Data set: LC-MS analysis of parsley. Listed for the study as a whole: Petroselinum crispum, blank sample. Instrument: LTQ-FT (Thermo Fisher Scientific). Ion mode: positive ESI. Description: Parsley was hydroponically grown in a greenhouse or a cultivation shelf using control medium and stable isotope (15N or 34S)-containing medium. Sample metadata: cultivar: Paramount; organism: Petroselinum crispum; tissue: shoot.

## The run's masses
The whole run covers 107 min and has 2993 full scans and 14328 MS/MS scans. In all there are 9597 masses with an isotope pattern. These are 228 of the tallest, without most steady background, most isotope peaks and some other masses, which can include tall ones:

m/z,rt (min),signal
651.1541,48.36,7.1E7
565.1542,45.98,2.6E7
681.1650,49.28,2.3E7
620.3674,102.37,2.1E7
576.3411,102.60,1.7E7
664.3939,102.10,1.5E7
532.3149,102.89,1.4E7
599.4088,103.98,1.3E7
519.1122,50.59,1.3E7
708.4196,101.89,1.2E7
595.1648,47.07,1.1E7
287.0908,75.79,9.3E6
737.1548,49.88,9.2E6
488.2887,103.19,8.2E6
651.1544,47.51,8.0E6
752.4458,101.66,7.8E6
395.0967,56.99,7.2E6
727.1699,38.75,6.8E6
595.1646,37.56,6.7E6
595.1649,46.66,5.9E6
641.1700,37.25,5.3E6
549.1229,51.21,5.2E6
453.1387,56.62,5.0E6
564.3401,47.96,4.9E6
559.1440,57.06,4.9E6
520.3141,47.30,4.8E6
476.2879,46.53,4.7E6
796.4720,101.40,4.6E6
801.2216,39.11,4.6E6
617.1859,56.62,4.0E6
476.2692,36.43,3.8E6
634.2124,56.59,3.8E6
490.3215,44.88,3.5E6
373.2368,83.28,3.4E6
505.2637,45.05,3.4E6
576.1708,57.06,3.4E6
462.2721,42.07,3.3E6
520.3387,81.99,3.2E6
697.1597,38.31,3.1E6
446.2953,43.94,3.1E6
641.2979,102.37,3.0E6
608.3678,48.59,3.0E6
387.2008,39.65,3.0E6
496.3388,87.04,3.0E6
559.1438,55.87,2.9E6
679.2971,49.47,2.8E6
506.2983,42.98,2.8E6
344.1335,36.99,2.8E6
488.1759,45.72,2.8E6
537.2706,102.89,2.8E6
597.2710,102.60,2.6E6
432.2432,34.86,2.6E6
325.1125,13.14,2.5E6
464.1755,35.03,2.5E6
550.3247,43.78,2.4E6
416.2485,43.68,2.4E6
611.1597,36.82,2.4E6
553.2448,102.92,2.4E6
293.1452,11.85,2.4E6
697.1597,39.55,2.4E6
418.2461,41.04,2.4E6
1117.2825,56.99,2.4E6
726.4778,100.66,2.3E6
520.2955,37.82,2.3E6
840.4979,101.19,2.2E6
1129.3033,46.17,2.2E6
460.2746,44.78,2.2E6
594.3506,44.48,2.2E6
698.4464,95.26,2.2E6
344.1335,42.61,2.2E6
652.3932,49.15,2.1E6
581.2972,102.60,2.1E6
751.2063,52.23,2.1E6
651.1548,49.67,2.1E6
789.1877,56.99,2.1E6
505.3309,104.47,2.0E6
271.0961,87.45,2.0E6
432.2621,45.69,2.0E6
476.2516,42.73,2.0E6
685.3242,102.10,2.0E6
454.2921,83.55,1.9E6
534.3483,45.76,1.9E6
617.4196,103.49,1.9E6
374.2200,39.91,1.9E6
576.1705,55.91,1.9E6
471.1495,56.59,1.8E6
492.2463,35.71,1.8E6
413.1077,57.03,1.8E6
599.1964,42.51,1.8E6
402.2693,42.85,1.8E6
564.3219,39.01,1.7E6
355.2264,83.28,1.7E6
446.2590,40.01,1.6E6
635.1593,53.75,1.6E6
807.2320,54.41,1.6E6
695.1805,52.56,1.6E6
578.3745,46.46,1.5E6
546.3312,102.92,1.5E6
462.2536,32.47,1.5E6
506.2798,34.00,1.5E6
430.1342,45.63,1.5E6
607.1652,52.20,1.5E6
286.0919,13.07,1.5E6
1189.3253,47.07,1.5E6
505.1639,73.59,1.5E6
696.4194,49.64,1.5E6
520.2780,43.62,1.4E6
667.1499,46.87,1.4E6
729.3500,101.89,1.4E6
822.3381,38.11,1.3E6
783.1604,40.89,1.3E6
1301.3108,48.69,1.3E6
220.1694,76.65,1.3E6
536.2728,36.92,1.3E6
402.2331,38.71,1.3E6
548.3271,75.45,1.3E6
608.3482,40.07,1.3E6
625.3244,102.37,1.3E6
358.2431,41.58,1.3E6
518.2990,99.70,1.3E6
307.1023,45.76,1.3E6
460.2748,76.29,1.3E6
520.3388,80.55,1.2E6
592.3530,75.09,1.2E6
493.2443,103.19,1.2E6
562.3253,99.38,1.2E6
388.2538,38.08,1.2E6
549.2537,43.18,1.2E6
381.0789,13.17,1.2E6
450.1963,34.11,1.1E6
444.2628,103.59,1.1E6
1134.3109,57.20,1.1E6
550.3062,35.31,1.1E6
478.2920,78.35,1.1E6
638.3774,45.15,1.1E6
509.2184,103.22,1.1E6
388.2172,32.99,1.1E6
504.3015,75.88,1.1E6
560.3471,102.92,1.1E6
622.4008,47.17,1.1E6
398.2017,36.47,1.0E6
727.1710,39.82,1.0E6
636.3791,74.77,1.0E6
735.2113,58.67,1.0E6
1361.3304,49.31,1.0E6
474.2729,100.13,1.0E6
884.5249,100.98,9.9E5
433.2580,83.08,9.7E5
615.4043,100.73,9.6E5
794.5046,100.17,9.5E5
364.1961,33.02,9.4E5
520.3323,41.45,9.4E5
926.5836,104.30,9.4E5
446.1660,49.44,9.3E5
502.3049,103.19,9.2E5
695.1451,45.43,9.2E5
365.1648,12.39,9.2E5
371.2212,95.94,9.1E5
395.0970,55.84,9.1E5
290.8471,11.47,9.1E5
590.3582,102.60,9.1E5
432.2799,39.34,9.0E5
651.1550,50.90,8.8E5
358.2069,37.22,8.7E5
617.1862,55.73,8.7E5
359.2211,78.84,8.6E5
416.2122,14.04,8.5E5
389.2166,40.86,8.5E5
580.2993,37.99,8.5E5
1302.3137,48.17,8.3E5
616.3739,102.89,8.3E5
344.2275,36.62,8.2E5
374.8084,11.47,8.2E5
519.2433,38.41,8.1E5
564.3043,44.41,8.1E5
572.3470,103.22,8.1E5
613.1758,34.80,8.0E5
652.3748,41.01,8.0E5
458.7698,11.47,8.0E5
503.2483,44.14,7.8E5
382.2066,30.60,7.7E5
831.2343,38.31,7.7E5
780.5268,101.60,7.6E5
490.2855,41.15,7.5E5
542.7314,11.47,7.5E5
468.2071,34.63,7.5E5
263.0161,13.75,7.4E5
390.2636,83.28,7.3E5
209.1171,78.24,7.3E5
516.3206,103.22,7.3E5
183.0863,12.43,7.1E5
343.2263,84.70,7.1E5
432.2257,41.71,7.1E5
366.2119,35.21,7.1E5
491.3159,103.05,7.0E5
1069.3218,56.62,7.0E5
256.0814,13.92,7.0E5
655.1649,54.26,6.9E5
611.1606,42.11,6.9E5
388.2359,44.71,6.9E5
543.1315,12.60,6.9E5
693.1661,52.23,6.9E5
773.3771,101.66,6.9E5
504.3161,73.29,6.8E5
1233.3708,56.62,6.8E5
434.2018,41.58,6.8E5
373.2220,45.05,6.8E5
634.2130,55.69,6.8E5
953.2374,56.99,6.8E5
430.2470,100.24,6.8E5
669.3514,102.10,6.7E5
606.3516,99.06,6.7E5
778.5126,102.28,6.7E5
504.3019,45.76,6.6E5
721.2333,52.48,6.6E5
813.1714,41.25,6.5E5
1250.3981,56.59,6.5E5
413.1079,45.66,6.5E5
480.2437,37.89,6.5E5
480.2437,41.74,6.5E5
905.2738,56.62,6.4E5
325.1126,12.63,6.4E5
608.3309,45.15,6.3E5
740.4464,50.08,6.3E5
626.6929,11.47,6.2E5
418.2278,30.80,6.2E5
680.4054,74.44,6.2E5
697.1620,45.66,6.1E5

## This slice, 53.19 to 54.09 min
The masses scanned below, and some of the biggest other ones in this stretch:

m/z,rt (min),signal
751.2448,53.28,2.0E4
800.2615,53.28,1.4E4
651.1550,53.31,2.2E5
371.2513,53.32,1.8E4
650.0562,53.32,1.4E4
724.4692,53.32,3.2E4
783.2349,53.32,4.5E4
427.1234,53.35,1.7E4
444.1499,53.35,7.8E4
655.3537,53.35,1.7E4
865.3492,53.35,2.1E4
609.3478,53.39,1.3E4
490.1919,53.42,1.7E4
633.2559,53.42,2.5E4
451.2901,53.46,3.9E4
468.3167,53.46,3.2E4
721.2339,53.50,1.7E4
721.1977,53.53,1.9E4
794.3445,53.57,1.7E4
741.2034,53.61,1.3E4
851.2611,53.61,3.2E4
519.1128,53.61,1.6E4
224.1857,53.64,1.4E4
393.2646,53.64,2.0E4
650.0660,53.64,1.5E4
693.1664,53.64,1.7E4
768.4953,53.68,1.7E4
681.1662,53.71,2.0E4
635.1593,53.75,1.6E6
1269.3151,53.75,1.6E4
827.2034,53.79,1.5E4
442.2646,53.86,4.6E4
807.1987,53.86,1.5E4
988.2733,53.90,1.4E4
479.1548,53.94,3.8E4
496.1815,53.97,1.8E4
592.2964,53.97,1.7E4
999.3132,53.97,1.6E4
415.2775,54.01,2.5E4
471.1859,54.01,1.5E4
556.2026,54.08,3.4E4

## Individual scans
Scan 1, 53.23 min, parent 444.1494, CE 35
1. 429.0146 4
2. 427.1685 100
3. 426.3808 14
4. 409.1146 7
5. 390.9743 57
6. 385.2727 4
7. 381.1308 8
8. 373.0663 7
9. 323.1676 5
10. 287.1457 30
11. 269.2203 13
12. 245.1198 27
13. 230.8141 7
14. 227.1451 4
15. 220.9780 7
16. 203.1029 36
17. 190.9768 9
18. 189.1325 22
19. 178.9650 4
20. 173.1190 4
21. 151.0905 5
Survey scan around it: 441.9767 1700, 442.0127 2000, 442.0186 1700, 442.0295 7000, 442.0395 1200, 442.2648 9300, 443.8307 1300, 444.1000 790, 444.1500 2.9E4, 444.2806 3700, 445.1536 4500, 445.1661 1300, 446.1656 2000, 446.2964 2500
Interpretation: Ion formula C19H26NO11+; adduct and structure open. A better scan would help confirm this. Some main peaks are unassigned, so the spectrum may be mixed.

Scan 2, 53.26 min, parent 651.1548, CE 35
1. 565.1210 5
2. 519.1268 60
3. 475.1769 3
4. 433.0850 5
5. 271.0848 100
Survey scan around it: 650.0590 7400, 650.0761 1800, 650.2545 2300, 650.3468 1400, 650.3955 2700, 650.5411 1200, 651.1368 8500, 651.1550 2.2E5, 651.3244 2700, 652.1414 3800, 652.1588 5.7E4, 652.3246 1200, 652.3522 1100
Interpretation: Ion formula C29H31O17+; adduct and structure open. A better scan would help confirm this. Some main peaks are unassigned, so the spectrum may be mixed.

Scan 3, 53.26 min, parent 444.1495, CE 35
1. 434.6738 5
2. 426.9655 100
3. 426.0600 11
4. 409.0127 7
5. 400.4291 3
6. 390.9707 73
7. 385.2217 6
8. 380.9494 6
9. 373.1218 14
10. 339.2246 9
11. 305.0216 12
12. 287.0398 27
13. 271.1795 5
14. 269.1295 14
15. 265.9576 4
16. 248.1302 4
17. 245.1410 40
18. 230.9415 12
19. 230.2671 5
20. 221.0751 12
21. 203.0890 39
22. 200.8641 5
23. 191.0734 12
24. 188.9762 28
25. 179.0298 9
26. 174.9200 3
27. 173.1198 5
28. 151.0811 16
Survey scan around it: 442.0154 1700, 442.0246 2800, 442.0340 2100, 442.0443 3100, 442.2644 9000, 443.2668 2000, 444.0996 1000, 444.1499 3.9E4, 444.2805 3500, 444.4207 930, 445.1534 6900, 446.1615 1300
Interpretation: Ion formula C19H26NO11+; adduct and structure open. A better scan would help confirm this. Some main peaks are unassigned, so the spectrum may be mixed.

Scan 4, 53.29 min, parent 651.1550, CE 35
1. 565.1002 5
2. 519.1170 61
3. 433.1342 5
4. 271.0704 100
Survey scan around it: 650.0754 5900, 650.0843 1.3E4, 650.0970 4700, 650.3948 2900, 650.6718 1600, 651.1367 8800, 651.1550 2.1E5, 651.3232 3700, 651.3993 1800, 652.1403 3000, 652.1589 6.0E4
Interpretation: Ion formula C29H31O17+; adduct and structure open. A better scan would help confirm this. Some main peaks are unassigned, so the spectrum may be mixed.

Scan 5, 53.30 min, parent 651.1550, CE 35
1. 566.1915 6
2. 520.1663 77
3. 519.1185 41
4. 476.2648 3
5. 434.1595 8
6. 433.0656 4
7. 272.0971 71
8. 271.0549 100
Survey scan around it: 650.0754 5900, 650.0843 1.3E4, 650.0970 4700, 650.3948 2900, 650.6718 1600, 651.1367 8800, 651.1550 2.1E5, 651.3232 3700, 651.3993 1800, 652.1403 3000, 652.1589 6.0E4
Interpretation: Ion formula C29H31O17+; adduct and structure open. A better scan would help confirm this. Some main peaks are unassigned, so the spectrum may be mixed.

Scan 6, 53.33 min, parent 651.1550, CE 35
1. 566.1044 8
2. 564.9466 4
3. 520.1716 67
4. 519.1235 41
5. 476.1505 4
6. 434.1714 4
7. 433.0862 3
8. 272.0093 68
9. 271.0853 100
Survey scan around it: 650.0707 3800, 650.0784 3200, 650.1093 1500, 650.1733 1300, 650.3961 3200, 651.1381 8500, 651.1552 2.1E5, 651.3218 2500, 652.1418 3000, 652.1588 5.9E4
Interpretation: Ion formula C29H31O17+; adduct and structure open. A better scan would help confirm this. Some main peaks are unassigned, so the spectrum may be mixed.

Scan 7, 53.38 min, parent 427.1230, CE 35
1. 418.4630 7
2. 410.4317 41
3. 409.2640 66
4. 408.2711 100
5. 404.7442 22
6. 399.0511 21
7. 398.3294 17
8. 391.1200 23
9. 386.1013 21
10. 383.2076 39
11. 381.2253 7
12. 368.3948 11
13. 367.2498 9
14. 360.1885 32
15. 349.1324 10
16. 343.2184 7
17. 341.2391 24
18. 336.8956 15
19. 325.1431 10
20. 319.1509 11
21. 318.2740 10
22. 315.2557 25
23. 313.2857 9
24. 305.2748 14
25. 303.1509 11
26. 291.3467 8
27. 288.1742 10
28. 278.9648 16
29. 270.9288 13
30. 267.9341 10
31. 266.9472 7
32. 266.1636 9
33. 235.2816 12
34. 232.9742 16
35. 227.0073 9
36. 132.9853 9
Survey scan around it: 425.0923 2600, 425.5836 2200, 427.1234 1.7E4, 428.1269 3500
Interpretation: Best ion formula, uncertain: C19H23O11+. This ion alone may not settle the call. Some main peaks are unassigned, so the spectrum may be mixed.

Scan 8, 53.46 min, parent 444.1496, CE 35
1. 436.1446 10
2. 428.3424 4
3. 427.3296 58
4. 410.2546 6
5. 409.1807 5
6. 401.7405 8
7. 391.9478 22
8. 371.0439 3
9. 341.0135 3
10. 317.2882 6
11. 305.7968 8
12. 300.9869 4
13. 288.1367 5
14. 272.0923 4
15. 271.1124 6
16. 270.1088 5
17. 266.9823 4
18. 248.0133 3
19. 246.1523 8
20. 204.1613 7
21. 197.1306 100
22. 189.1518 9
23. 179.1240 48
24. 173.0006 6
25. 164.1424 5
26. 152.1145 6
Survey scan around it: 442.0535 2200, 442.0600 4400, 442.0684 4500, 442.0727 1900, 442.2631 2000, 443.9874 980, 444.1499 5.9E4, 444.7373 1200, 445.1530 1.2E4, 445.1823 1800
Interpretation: Ion formula C19H26NO11+; adduct and structure open. A better scan would help confirm this. Some main peaks are unassigned, so the spectrum may be mixed.

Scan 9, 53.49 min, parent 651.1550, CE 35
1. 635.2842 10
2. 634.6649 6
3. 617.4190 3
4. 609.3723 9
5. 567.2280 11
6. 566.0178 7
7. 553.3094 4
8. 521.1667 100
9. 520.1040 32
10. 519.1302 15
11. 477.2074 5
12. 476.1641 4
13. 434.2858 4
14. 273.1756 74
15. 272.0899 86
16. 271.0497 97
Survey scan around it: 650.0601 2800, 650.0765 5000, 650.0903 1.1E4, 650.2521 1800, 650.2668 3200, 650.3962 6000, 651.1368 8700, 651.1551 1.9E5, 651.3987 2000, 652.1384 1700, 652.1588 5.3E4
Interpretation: Ion formula C29H31O17+; adduct and structure open. A better scan would help confirm this. Estimated probability 0.98.
Peak formulas, by exact mass:
521.1667: C25H29O12+ (loss of C4H2O5)
520.1040: C20H24O16+•
519.1302: C28H23O10+
272.0899: C12H16O7+•

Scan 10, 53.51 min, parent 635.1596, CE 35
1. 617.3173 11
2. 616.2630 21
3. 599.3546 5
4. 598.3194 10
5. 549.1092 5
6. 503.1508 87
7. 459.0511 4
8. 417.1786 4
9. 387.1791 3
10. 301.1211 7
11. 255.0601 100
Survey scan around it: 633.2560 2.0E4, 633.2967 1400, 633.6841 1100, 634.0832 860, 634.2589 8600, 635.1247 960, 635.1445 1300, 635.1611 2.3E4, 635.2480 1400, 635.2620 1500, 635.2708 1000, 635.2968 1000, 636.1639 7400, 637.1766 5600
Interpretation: Ion formula C29H31O16+; adduct and structure open. A better scan would help confirm this. Some main peaks are unassigned, so the spectrum may be mixed.

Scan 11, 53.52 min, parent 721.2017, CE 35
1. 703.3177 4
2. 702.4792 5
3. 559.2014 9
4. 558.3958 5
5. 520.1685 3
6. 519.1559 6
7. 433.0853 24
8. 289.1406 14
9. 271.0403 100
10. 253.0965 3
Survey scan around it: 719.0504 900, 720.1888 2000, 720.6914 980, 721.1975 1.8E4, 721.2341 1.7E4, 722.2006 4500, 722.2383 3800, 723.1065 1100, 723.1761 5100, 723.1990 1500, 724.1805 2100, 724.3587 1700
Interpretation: Ranked ion formulas (unconfirmed): C20H42N4O22P+ 0.09. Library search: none. The spectrum may be mixed.

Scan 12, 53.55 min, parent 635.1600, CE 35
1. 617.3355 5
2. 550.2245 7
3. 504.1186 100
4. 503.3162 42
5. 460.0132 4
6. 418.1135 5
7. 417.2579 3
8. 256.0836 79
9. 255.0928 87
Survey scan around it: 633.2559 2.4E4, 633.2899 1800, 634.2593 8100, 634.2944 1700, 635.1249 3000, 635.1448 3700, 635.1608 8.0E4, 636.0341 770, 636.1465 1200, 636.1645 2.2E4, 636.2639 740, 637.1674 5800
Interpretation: Ion formula C29H31O16+; adduct and structure open. A better scan would help confirm this. Some main peaks are unassigned, so the spectrum may be mixed.

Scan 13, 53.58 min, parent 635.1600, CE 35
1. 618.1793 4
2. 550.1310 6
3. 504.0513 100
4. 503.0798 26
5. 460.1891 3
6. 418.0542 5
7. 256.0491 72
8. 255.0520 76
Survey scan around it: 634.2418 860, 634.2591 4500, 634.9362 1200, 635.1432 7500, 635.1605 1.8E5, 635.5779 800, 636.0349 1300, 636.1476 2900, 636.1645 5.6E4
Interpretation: Ion formula C29H31O16+; adduct and structure open. A better scan would help confirm this.

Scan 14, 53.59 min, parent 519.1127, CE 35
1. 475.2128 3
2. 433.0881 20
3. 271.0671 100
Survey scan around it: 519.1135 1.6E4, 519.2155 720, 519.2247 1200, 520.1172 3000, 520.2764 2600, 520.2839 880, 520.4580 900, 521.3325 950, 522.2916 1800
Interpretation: Ranked ion formulas (unconfirmed): C22H24NaO13+ 0.18. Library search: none.

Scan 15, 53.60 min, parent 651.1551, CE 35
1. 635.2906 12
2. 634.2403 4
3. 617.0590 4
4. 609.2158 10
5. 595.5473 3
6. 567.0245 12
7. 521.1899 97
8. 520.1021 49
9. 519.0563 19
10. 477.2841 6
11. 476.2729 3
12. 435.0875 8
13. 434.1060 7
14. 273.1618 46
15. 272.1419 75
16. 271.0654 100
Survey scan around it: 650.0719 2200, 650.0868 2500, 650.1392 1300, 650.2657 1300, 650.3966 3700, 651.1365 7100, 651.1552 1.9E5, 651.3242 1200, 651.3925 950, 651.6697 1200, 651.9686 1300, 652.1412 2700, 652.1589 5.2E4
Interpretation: Ion formula C29H31O17+; adduct and structure open. A better scan would help confirm this. Estimated probability 0.98.
Peak formulas, by exact mass:
520.1021: C27H20O11+•
519.0563: C26H15O12+
272.1419: C17H20O3+•
271.0654: C8H15O10+

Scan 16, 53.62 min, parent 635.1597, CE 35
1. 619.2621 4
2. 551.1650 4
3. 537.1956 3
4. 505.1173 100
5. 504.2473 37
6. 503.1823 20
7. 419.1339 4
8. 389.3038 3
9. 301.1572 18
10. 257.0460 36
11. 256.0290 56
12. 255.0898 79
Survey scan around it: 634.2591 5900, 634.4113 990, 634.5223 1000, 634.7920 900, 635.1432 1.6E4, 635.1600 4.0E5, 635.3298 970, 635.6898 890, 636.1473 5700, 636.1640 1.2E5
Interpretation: Ion formula C29H31O16+; adduct and structure open. A better scan would help confirm this.

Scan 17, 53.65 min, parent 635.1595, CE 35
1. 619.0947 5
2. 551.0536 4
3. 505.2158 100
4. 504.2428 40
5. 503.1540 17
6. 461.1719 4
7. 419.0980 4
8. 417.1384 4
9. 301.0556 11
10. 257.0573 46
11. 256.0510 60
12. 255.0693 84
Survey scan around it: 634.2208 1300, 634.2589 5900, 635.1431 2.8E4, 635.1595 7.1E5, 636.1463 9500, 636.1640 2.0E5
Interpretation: Ion formula C29H31O16+; adduct and structure open. A better scan would help confirm this.

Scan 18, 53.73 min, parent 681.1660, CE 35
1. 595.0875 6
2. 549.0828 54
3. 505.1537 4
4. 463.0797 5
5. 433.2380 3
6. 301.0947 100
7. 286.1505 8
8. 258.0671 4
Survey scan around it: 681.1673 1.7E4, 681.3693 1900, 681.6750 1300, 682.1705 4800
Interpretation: Ion formula C30H33O18+; adduct and structure open. A better scan would help confirm this.

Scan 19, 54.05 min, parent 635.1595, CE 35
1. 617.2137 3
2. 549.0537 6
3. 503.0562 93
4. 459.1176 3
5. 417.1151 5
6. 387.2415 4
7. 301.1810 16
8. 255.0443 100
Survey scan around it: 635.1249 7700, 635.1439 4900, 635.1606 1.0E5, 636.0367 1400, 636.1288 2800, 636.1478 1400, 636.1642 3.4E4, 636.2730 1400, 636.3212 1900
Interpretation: Ranked ion formulas (unconfirmed): C21H37N2O16P2+ 0.09. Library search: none.

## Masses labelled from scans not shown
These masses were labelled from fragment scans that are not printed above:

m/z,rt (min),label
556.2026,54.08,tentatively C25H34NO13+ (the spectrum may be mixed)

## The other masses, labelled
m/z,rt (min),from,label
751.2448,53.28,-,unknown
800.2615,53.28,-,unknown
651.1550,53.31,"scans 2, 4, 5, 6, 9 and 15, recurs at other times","probably C29H31O17+ (the spectrum may be mixed) (perhaps background, or a peak's tail)"
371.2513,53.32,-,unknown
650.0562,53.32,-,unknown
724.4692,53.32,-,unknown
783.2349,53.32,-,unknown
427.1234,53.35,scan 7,tentatively C19H23O11+ (the spectrum may be mixed)
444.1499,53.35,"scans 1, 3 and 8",probably C19H26NO11+ (the spectrum may be mixed)
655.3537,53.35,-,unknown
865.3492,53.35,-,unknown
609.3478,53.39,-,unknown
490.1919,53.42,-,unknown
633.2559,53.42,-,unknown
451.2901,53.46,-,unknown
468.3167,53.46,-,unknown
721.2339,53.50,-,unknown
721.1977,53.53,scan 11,unknown
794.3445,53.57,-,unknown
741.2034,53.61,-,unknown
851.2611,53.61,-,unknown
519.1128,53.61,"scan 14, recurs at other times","unknown (perhaps background, or a peak's tail)"
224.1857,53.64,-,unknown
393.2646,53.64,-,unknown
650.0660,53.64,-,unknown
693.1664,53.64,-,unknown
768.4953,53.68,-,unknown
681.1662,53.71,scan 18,probably C30H33O18+
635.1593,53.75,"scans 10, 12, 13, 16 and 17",probably C29H31O16+ (the spectrum may be mixed)
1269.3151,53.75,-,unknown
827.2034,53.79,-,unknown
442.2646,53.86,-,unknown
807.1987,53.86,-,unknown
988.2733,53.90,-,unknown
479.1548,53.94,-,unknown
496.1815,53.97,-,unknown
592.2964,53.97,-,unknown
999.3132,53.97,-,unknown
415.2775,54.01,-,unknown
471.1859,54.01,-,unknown